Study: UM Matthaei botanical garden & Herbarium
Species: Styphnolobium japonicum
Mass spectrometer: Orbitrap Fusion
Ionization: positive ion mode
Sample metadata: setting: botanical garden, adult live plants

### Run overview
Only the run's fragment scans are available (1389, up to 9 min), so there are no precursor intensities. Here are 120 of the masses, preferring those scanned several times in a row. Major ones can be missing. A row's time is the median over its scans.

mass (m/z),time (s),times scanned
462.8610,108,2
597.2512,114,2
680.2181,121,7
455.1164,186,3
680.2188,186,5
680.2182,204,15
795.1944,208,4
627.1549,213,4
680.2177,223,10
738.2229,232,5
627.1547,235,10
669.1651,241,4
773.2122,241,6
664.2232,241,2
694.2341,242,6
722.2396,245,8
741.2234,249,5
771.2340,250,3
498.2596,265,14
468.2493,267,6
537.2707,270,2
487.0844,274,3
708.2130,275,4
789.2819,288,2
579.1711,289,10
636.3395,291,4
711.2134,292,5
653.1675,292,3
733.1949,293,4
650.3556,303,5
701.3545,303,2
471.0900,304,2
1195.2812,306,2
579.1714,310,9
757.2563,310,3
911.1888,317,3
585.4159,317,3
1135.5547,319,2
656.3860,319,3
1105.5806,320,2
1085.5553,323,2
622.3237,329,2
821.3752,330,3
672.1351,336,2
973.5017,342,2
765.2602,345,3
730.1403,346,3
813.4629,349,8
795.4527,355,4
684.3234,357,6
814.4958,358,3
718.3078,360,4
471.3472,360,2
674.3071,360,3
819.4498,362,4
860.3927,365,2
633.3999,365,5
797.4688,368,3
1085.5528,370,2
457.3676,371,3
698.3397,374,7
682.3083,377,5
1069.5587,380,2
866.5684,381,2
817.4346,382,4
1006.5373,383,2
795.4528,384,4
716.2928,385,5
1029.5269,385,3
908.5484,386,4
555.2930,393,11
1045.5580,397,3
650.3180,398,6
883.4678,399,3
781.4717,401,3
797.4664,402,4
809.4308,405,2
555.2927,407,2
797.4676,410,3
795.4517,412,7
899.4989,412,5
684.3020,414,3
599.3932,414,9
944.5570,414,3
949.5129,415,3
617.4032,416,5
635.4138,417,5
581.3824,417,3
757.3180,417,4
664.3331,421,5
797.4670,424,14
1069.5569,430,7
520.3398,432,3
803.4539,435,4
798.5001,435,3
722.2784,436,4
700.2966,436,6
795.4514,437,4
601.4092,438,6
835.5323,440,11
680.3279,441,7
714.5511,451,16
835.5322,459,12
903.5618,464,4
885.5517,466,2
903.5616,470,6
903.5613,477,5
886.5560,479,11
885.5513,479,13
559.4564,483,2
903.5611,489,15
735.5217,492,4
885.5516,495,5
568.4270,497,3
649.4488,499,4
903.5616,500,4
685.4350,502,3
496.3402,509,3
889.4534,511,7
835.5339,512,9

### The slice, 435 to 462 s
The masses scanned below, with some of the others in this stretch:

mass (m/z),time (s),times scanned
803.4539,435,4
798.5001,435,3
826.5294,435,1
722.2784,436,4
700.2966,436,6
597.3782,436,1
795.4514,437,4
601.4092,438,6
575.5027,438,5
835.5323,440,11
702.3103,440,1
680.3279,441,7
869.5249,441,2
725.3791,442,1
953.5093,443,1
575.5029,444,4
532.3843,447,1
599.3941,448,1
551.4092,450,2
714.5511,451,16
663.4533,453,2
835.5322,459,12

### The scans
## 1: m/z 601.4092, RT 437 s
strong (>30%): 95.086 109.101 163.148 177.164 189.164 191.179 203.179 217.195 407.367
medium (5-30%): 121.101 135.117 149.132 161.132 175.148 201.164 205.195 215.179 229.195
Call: Ion formula C36H57O7+; adduct and structure open. Confidence 0.99. Class: Prenol lipids.
Peak assignments:
95.086 C7H11+
109.101 C8H13+
121.101 C9H13+
135.117 C10H15+
149.132 C11H17+
161.132 C12H17+
163.148 C12H19+
175.148 C13H19+
177.164 C13H21+
189.164 C14H21+
191.179 C14H23+
201.164 C15H21+
203.179 C15H23+
205.195 C15H25+
215.179 C16H23+
217.195 C16H25+
229.195 C17H25+
407.367 C30H47+
Chance of each structure:
0.26 CC1(C)CCC2(C(=O)OC3OC(CO)C(O)C(O)C3O)CCC3(C)C(=CCC4C5(C)CCC(O)C(C)(C)C5CCC43C)C2C1 as [M+H-H2O]+
0.03 Vitalboside A, CC1(C)CCC2(C(=O)O)CCC3(C)C(=CCC4C5(C)CCC(OC6OC(CO)C(O)C(O)C6O)C(C)(C)C5CCC43C)C2C1 as [M+H-H2O]+
0.03 CC1(C)CCC2(C(=O)O)C(O)CC3(C)C(=CCC4C5(C)CCC(OC(=O)CC(C)(C)C(=O)O)C(C)(C)C5CCC43C)C2C1 as [M+H]+
0.68 other

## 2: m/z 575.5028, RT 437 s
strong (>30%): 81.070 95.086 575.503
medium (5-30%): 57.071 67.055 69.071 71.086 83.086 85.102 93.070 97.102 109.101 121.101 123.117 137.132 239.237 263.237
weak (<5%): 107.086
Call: Ion formula C37H67O4+; adduct and structure open. Confidence 1.00. Class: Glycerolipids.
Peak assignments:
57.071 C4H9+
67.055 C5H7+
69.071 C5H9+
71.086 C5H11+
81.070 C6H9+
83.086 C6H11+
85.102 C6H13+
93.070 C7H9+
95.086 C7H11+
97.102 C7H13+
107.086 C8H11+
109.101 C8H13+
121.101 C9H13+
123.117 C9H15+
137.132 C10H17+
239.237 C16H31O+
263.237 C18H31O+
575.503 precursor

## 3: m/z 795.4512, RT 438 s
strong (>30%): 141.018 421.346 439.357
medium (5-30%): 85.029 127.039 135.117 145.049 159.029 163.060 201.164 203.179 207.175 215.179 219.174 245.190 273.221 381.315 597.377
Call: Likely formula C42H66O14 ([M+H]+, ion C42H67O14+). Confidence 0.85.
Peak assignments:
85.029 C4H5O2+
127.039 C6H7O3+
135.117 C10H15+
141.018 C6H5O4+
145.049 C6H9O4+
159.029 C6H7O5+
163.060 C6H11O5+
201.164 C15H21+
203.179 C15H23+
207.175 C14H23O+
219.174 C15H23O+
245.190 C17H25O+
381.315 C27H41O+
421.346 C30H45O+
439.357 C30H47O2+
Chance of each structure for C42H66O14 [M+H]+:
0.11 CC1(C)CC(=O)C2(C)CCC3(C)C(=CCC4C5(C)CCC(OC6OC(C(=O)O)C(O)C(O)C6OC6OC(CO)C(O)C(O)C6O)C(C)(CO)C5CCC43C)C2C1
0.89 other

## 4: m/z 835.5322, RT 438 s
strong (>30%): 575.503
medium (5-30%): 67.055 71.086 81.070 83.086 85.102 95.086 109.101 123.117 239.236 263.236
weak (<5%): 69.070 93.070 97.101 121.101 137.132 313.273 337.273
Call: Likely formula C43H79O13P ([M+H]+, ion C43H80O13P+). Confidence 0.99.
Peak assignments:
67.055 C5H7+
71.086 C5H11+
81.070 C6H9+
83.086 C6H11+
85.102 C6H13+
95.086 C7H11+
109.101 C8H13+
123.117 C9H15+
263.236 C18H31O+
313.273 C19H37O3+
575.503 C37H67O4+

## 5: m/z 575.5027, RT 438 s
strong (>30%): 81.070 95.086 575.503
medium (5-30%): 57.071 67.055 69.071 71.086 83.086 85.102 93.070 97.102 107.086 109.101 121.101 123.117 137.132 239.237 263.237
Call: Ion formula C37H67O4+; adduct and structure open. Confidence 1.00. Class: Glycerolipids.
Peak assignments:
57.071 C4H9+
67.055 C5H7+
69.071 C5H9+
71.086 C5H11+
81.070 C6H9+
83.086 C6H11+
85.102 C6H13+
93.070 C7H9+
95.086 C7H11+
97.102 C7H13+
107.086 C8H11+
109.101 C8H13+
121.101 C9H13+
123.117 C9H15+
137.132 C10H17+
239.237 C16H31O+
263.237 C18H31O+
575.503 precursor

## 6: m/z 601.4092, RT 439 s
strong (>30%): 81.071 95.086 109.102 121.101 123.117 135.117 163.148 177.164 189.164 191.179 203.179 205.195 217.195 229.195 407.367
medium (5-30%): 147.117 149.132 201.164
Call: Ion formula C36H57O7+; adduct and structure open. Confidence 0.99.
Peak assignments:
81.071 C6H9+
95.086 C7H11+
109.102 C8H13+
121.101 C9H13+
123.117 C9H15+
135.117 C10H15+
147.117 C11H15+
149.132 C11H17+
163.148 C12H19+
177.164 C13H21+
189.164 C14H21+
191.179 C14H23+
201.164 C15H21+
203.179 C15H23+
205.195 C15H25+
217.195 C16H25+
229.195 C17H25+
407.367 C30H47+

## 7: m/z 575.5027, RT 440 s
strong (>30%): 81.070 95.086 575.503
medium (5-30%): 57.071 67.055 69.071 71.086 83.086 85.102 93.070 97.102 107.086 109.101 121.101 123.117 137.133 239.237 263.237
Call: Ion formula C37H67O4+; adduct and structure open. Confidence 1.00. Class: Glycerolipids.
Peak assignments:
57.071 C4H9+
67.055 C5H7+
69.071 C5H9+
71.086 C5H11+
81.070 C6H9+
83.086 C6H11+
85.102 C6H13+
93.070 C7H9+
95.086 C7H11+
97.102 C7H13+
107.086 C8H11+
109.101 C8H13+
121.101 C9H13+
123.117 C9H15+
137.133 C10H17+
239.237 C16H31O+
263.237 C18H31O+
575.503 precursor

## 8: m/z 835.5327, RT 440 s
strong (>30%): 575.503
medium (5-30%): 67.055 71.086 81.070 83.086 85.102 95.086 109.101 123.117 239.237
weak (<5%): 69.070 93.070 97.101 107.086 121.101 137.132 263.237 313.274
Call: Likely formula C43H79O13P ([M+H]+, ion C43H80O13P+). Confidence 0.97. Class: Glycerophospholipids.
Peak assignments:
67.055 C5H7+
71.086 C5H11+
81.070 C6H9+
83.086 C6H11+
85.102 C6H13+
95.086 C7H11+
109.101 C8H13+
123.117 C9H15+
239.237 C16H31O+
263.237 C18H31O+
313.274 C19H37O3+
575.503 C37H67O4+

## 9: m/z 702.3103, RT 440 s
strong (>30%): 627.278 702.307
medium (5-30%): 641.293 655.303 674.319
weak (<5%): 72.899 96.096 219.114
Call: Unknown.

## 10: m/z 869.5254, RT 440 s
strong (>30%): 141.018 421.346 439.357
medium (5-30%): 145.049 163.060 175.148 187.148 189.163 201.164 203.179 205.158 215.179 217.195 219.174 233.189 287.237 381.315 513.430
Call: Ion formula C46H77O15+; adduct and structure open. Confidence 0.95.
Peak assignments:
141.018 C6H5O4+
145.049 C6H9O4+
163.060 C6H11O5+
175.148 C13H19+
187.148 C14H19+
189.163 C14H21+
201.164 C15H21+
203.179 C15H23+
215.179 C16H23+
217.195 C16H25+
219.174 C15H23O+
287.237 C20H31O+
381.315 C27H41O+
421.346 C30H45O+
439.357 C30H47O2+
513.430 C34H57O3+

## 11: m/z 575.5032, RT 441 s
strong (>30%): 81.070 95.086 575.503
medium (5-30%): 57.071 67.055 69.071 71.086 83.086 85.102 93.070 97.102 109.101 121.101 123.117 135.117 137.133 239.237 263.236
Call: Ion formula C37H67O4+; adduct and structure open. Confidence 1.00. Class: Glycerolipids.
Peak assignments:
57.071 C4H9+
67.055 C5H7+
69.071 C5H9+
71.086 C5H11+
81.070 C6H9+
83.086 C6H11+
85.102 C6H13+
93.070 C7H9+
95.086 C7H11+
97.102 C7H13+
109.101 C8H13+
121.101 C9H13+
123.117 C9H15+
135.117 C10H15+
137.133 C10H17+
239.237 C16H31O+
575.503 precursor

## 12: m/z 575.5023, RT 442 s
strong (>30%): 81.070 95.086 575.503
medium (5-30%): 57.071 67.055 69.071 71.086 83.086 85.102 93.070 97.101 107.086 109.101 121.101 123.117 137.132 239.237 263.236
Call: Ion formula C37H67O4+; adduct and structure open. Confidence 1.00. Class: Glycerolipids.
Peak assignments:
57.071 C4H9+
67.055 C5H7+
69.071 C5H9+
71.086 C5H11+
81.070 C6H9+
83.086 C6H11+
85.102 C6H13+
93.070 C7H9+
95.086 C7H11+
97.101 C7H13+
107.086 C8H11+
109.101 C8H13+
121.101 C9H13+
123.117 C9H15+
137.132 C10H17+
239.237 C16H31O+
575.503 precursor

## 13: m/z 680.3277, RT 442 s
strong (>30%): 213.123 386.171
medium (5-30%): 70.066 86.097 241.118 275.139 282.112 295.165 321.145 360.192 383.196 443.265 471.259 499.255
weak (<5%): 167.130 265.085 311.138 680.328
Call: Low-mass fragments fit 86.097 C5H12N+, 70.066 C4H8N+.

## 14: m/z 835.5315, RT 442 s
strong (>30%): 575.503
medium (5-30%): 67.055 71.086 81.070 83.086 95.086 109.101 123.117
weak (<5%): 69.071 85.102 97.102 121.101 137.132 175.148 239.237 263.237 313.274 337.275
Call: Likely formula C43H79O13P ([M+H]+, ion C43H80O13P+). Confidence 0.97. Class: Glycerophospholipids.
Peak assignments:
67.055 C5H7+
71.086 C5H11+
81.070 C6H9+
83.086 C6H11+
85.102 C6H13+
95.086 C7H11+
109.101 C8H13+
123.117 C9H15+
239.237 C16H31O+
263.237 C18H31O+
575.503 C37H67O4+

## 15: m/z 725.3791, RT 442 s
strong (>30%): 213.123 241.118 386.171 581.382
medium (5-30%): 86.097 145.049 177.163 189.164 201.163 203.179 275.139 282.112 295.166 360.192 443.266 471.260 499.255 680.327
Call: Low-mass fragments fit 86.097 C5H12N+.

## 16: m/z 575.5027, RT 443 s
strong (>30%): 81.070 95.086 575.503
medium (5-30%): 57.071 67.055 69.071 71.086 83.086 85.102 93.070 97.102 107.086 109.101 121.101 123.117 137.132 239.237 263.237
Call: Ion formula C37H67O4+; adduct and structure open. Confidence 1.00. Class: Glycerolipids.
Peak assignments:
57.071 C4H9+
67.055 C5H7+
69.071 C5H9+
71.086 C5H11+
81.070 C6H9+
83.086 C6H11+
85.102 C6H13+
93.070 C7H9+
95.086 C7H11+
97.102 C7H13+
107.086 C8H11+
109.101 C8H13+
121.101 C9H13+
123.117 C9H15+
137.132 C10H17+
239.237 C16H31O+
263.237 C18H31O+
575.503 precursor

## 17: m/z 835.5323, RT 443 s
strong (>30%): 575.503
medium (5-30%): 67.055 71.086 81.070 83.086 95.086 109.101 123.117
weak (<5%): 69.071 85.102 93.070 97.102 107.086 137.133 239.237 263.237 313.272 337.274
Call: Likely formula C43H79O13P ([M+H]+, ion C43H80O13P+). Confidence 0.97.
Peak assignments:
67.055 C5H7+
71.086 C5H11+
81.070 C6H9+
83.086 C6H11+
85.102 C6H13+
95.086 C7H11+
109.101 C8H13+
123.117 C9H15+
239.237 C16H31O+
263.237 C18H31O+
575.503 C37H67O4+

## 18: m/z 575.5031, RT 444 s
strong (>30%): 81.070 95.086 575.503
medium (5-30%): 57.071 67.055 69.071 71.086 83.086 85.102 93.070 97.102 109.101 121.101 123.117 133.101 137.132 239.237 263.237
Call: Ion formula C37H67O4+; adduct and structure open. Confidence 1.00. Class: Glycerolipids.
Peak assignments:
57.071 C4H9+
67.055 C5H7+
69.071 C5H9+
71.086 C5H11+
81.070 C6H9+
83.086 C6H11+
85.102 C6H13+
93.070 C7H9+
95.086 C7H11+
97.102 C7H13+
109.101 C8H13+
121.101 C9H13+
123.117 C9H15+
133.101 C10H13+
137.132 C10H17+
239.237 C16H31O+
263.237 C18H31O+
575.503 precursor

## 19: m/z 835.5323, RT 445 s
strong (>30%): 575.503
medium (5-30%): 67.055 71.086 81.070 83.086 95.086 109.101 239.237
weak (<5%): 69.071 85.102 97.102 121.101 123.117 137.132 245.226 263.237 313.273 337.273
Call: Likely formula C43H79O13P ([M+H]+, ion C43H80O13P+). Confidence 0.97.
Peak assignments:
67.055 C5H7+
71.086 C5H11+
81.070 C6H9+
83.086 C6H11+
85.102 C6H13+
95.086 C7H11+
109.101 C8H13+
123.117 C9H15+
239.237 C16H31O+
263.237 C18H31O+
575.503 C37H67O4+

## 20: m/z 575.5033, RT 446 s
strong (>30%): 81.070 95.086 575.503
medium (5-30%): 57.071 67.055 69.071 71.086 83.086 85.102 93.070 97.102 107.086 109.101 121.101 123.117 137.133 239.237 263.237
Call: Ion formula C37H67O4+; adduct and structure open. Confidence 1.00. Class: Glycerolipids.
Peak assignments:
57.071 C4H9+
67.055 C5H7+
69.071 C5H9+
71.086 C5H11+
81.070 C6H9+
83.086 C6H11+
85.102 C6H13+
93.070 C7H9+
95.086 C7H11+
97.102 C7H13+
107.086 C8H11+
109.101 C8H13+
121.101 C9H13+
123.117 C9H15+
137.133 C10H17+
239.237 C16H31O+
263.237 C18H31O+
575.503 precursor

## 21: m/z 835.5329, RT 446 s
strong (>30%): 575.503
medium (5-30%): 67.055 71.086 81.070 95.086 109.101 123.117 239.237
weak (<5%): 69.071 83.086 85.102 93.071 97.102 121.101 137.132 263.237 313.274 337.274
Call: Likely formula C43H79O13P ([M+H]+, ion C43H80O13P+). Confidence 0.97. Class: Glycerophospholipids.
Peak assignments:
67.055 C5H7+
71.086 C5H11+
81.070 C6H9+
83.086 C6H11+
85.102 C6H13+
95.086 C7H11+
109.101 C8H13+
123.117 C9H15+
239.237 C16H31O+
263.237 C18H31O+
313.274 C19H37O3+
575.503 C37H67O4+

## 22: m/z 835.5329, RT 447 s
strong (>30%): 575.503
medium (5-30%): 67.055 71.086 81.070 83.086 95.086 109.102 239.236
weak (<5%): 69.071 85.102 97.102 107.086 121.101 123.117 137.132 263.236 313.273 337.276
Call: Likely formula C43H79O13P ([M+H]+, ion C43H80O13P+). Confidence 0.97.
Peak assignments:
67.055 C5H7+
71.086 C5H11+
81.070 C6H9+
83.086 C6H11+
85.102 C6H13+
95.086 C7H11+
109.102 C8H13+
123.117 C9H15+
313.273 C19H37O3+
575.503 C37H67O4+

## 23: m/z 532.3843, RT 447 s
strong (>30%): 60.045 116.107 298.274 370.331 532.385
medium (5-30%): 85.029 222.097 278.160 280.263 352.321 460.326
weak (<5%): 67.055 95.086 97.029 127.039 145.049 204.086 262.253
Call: Tentative composition C28H54NO8+. Confidence 0.81.
Peak assignments:
60.045 C2H6NO+
85.029 C4H5O2+
95.086 C7H11+
116.107 C6H14NO+
127.039 C6H7O3+
145.049 C6H9O4+
222.097 C8H16NO6+
278.160 C12H24NO6+
280.263 C18H34NO+
298.274 C18H36NO2+
352.321 C22H42NO2+
370.331 C22H44NO3+
532.385 precursor

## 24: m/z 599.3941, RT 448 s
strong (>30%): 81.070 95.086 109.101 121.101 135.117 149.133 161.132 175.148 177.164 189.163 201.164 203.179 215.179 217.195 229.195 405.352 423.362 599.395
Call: Tentatively soyasapogenol B 3-O-beta-glucuronide, CC1(C)CC(O)C2(C)CCC3(C)C(=CCC4C5(C)CCC(OC6OC(C(=O)O)C(O)C(O)C6O)C(C)(CO)C5CCC43C)C2C1 or a related isomer (C36H58O9, [M+H-2H2O]+). Confidence 0.51.
Peak assignments:
81.070 C6H9+
95.086 C7H11+
109.101 C8H13+
121.101 C9H13+
135.117 C10H15+
149.133 C11H17+
161.132 C12H17+
175.148 C13H19+
177.164 C13H21+
189.163 C14H21+
201.164 C15H21+
203.179 C15H23+
215.179 C16H23+
217.195 C16H25+
229.195 C17H25+
405.352 C30H45+
423.362 C30H47O+
599.395 precursor
Chance of each structure for C36H58O9 [M+H-2H2O]+:
0.24 soyasapogenol B 3-O-beta-glucuronide, CC1(C)CC(O)C2(C)CCC3(C)C(=CCC4C5(C)CCC(OC6OC(C(=O)O)C(O)C(O)C6O)C(C)(CO)C5CCC43C)C2C1
0.76 other

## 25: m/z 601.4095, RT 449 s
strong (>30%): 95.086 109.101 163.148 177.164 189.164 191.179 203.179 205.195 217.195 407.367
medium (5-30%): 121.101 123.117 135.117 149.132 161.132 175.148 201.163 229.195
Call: Ion formula C36H57O7+; adduct and structure open. Confidence 0.99.
Peak assignments:
95.086 C7H11+
109.101 C8H13+
121.101 C9H13+
123.117 C9H15+
135.117 C10H15+
149.132 C11H17+
161.132 C12H17+
163.148 C12H19+
175.148 C13H19+
177.164 C13H21+
189.164 C14H21+
191.179 C14H23+
201.163 C15H21+
203.179 C15H23+
205.195 C15H25+
217.195 C16H25+
229.195 C17H25+
407.367 C30H47+

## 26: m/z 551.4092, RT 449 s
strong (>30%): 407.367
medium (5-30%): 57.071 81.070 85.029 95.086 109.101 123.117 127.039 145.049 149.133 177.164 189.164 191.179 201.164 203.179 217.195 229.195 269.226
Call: Formula only (level 4): ion C36H55O4+; adduct uncertain.
Peak assignments:
57.071 C4H9+
81.070 C6H9+
85.029 C4H5O2+
95.086 C7H11+
109.101 C8H13+
123.117 C9H15+
127.039 C6H7O3+
145.049 C6H9O4+
149.133 C11H17+
177.164 C13H21+
189.164 C14H21+
191.179 C14H23+
201.164 C15H21+
203.179 C15H23+
217.195 C16H25+
229.195 C17H25+
269.226 C20H29+
407.367 C30H47+

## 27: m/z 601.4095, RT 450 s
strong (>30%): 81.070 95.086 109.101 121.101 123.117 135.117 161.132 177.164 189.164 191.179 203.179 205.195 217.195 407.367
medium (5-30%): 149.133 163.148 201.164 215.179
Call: Ion formula C36H57O7+; adduct and structure open. Confidence 0.99. Class: Prenol lipids.
Peak assignments:
81.070 C6H9+
95.086 C7H11+
109.101 C8H13+
121.101 C9H13+
123.117 C9H15+
135.117 C10H15+
149.133 C11H17+
161.132 C12H17+
163.148 C12H19+
177.164 C13H21+
189.164 C14H21+
191.179 C14H23+
201.164 C15H21+
203.179 C15H23+
205.195 C15H25+
215.179 C16H23+
217.195 C16H25+
407.367 C30H47+
Chance of each structure:
0.26 CC1(C)CCC2(C(=O)OC3OC(CO)C(O)C(O)C3O)CCC3(C)C(=CCC4C5(C)CCC(O)C(C)(C)C5CCC43C)C2C1 as [M+H-H2O]+
0.03 Vitalboside A, CC1(C)CCC2(C(=O)O)CCC3(C)C(=CCC4C5(C)CCC(OC6OC(CO)C(O)C(O)C6O)C(C)(C)C5CCC43C)C2C1 as [M+H-H2O]+
0.03 CC1(C)CCC2(C(=O)O)C(O)CC3(C)C(=CCC4C5(C)CCC(OC(=O)CC(C)(C)C(=O)O)C(C)(C)C5CCC43C)C2C1 as [M+H]+
0.68 other

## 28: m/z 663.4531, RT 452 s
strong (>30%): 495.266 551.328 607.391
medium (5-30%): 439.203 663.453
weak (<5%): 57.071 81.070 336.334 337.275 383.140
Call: Neutral formula C42H63O4P ([M+H]+); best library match Tris(2,4-di-tert-butylphenyl)phosphate, SMILES CC(C)(C)c1ccc(OP(=O)(Oc2ccc(C(C)(C)C)cc2C(C)(C)C)Oc2ccc(C(C)(C)C)cc2C(C)(C)C)c(C(C)(C)C)c1. Class: Organic acids and derivatives > Organic phosphoric acids and derivatives.
Peak assignments:
383.140 C22H24O4P+
439.203 C26H32O4P+
495.266 C30H40O4P+
551.328 C34H48O4P+
607.391 C38H56O4P+
663.453 precursor

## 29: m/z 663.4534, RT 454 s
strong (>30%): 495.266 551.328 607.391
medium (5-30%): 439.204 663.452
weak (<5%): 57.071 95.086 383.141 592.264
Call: Tris(2,4-di-tert-butylphenyl)phosphate, C42H63O4P, [M+H]+, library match (level 2). SMILES CC(C)(C)c1ccc(OP(=O)(Oc2ccc(C(C)(C)C)cc2C(C)(C)C)Oc2ccc(C(C)(C)C)cc2C(C)(C)C)c(C(C)(C)C)c1.
Peak assignments:
383.141 C22H24O4P+
439.204 C26H32O4P+
495.266 C30H40O4P+
551.328 C34H48O4P+
607.391 C38H56O4P+
663.452 precursor

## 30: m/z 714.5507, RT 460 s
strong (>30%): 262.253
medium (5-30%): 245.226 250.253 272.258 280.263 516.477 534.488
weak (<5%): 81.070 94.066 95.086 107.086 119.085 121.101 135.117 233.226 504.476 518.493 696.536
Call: A weak lead: HexCer 34:2;O3, C40H75NO9, [M+H]+. Confidence 0.63.
Peak assignments:
233.226 C17H29+
245.226 C18H29+
250.253 C17H32N+
262.253 C18H32N+
272.258 C16H34NO2+
280.263 C18H34NO+
516.477 C34H62NO2+
518.493 C34H64NO2+
534.488 C34H64NO3+

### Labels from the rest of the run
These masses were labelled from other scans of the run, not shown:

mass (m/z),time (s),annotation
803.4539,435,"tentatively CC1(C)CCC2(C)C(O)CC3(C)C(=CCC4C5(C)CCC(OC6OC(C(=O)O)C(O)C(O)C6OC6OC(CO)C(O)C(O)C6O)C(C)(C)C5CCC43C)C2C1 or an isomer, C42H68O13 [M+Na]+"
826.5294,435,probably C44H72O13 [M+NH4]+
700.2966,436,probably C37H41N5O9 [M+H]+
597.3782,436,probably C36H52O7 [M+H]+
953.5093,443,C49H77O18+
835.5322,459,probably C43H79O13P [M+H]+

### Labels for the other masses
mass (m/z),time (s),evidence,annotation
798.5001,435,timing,probably [M+NH4]+ of the molecule that gives 803.4539 (C42H68O13)
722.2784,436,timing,probably [M+Na]+ of the molecule that gives 700.2966 (C37H41N5O9)
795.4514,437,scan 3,probably C42H66O14 [M+H]+
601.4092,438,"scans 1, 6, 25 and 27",C36H57O7+
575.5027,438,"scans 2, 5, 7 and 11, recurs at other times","C37H67O4+ (perhaps background, or a peak's tail)"
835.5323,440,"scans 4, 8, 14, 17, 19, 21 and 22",probably C43H79O13P [M+H]+
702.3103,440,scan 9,unassigned
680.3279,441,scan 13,unassigned
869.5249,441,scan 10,C46H77O15+
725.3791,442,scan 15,unassigned
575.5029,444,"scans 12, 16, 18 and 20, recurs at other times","C37H67O4+ (perhaps background, or a peak's tail)"
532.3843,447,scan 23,tentatively C28H54NO8+
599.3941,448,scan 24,"tentatively soyasapogenol B 3-O-beta-glucuronide or an isomer, C36H58O9 [M+H-2H2O]+"
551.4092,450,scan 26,C36H55O4+
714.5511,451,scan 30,"tentatively HexCer 34:2;O3, C40H75NO9 [M+H]+"
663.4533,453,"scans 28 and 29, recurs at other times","putatively Tris(2,4-di-tert-butylphenyl)phosphate, C42H63O4P [M+H]+, usually a lab contaminant (perhaps background, or a peak's tail)"

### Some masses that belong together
- At 435 s, 2 masses probably come from one molecule, tentatively CC1(C)CCC2(C)C(O)CC3(C)C(=CCC4C5(C)CCC(OC6OC(C(=O)O)C(O)C(O)C6OC6OC(CO)C(O)C(O)C6O)C(C)(C)C5CCC43C)C2C1 or an isomer (C42H68O13): 803.4539 [M+Na]+ and 798.5001 [M+NH4]+.
- At 436 s, 2 masses probably come from one molecule, C37H41N5O9: 700.2966 [M+H]+ and 722.2784 [M+Na]+.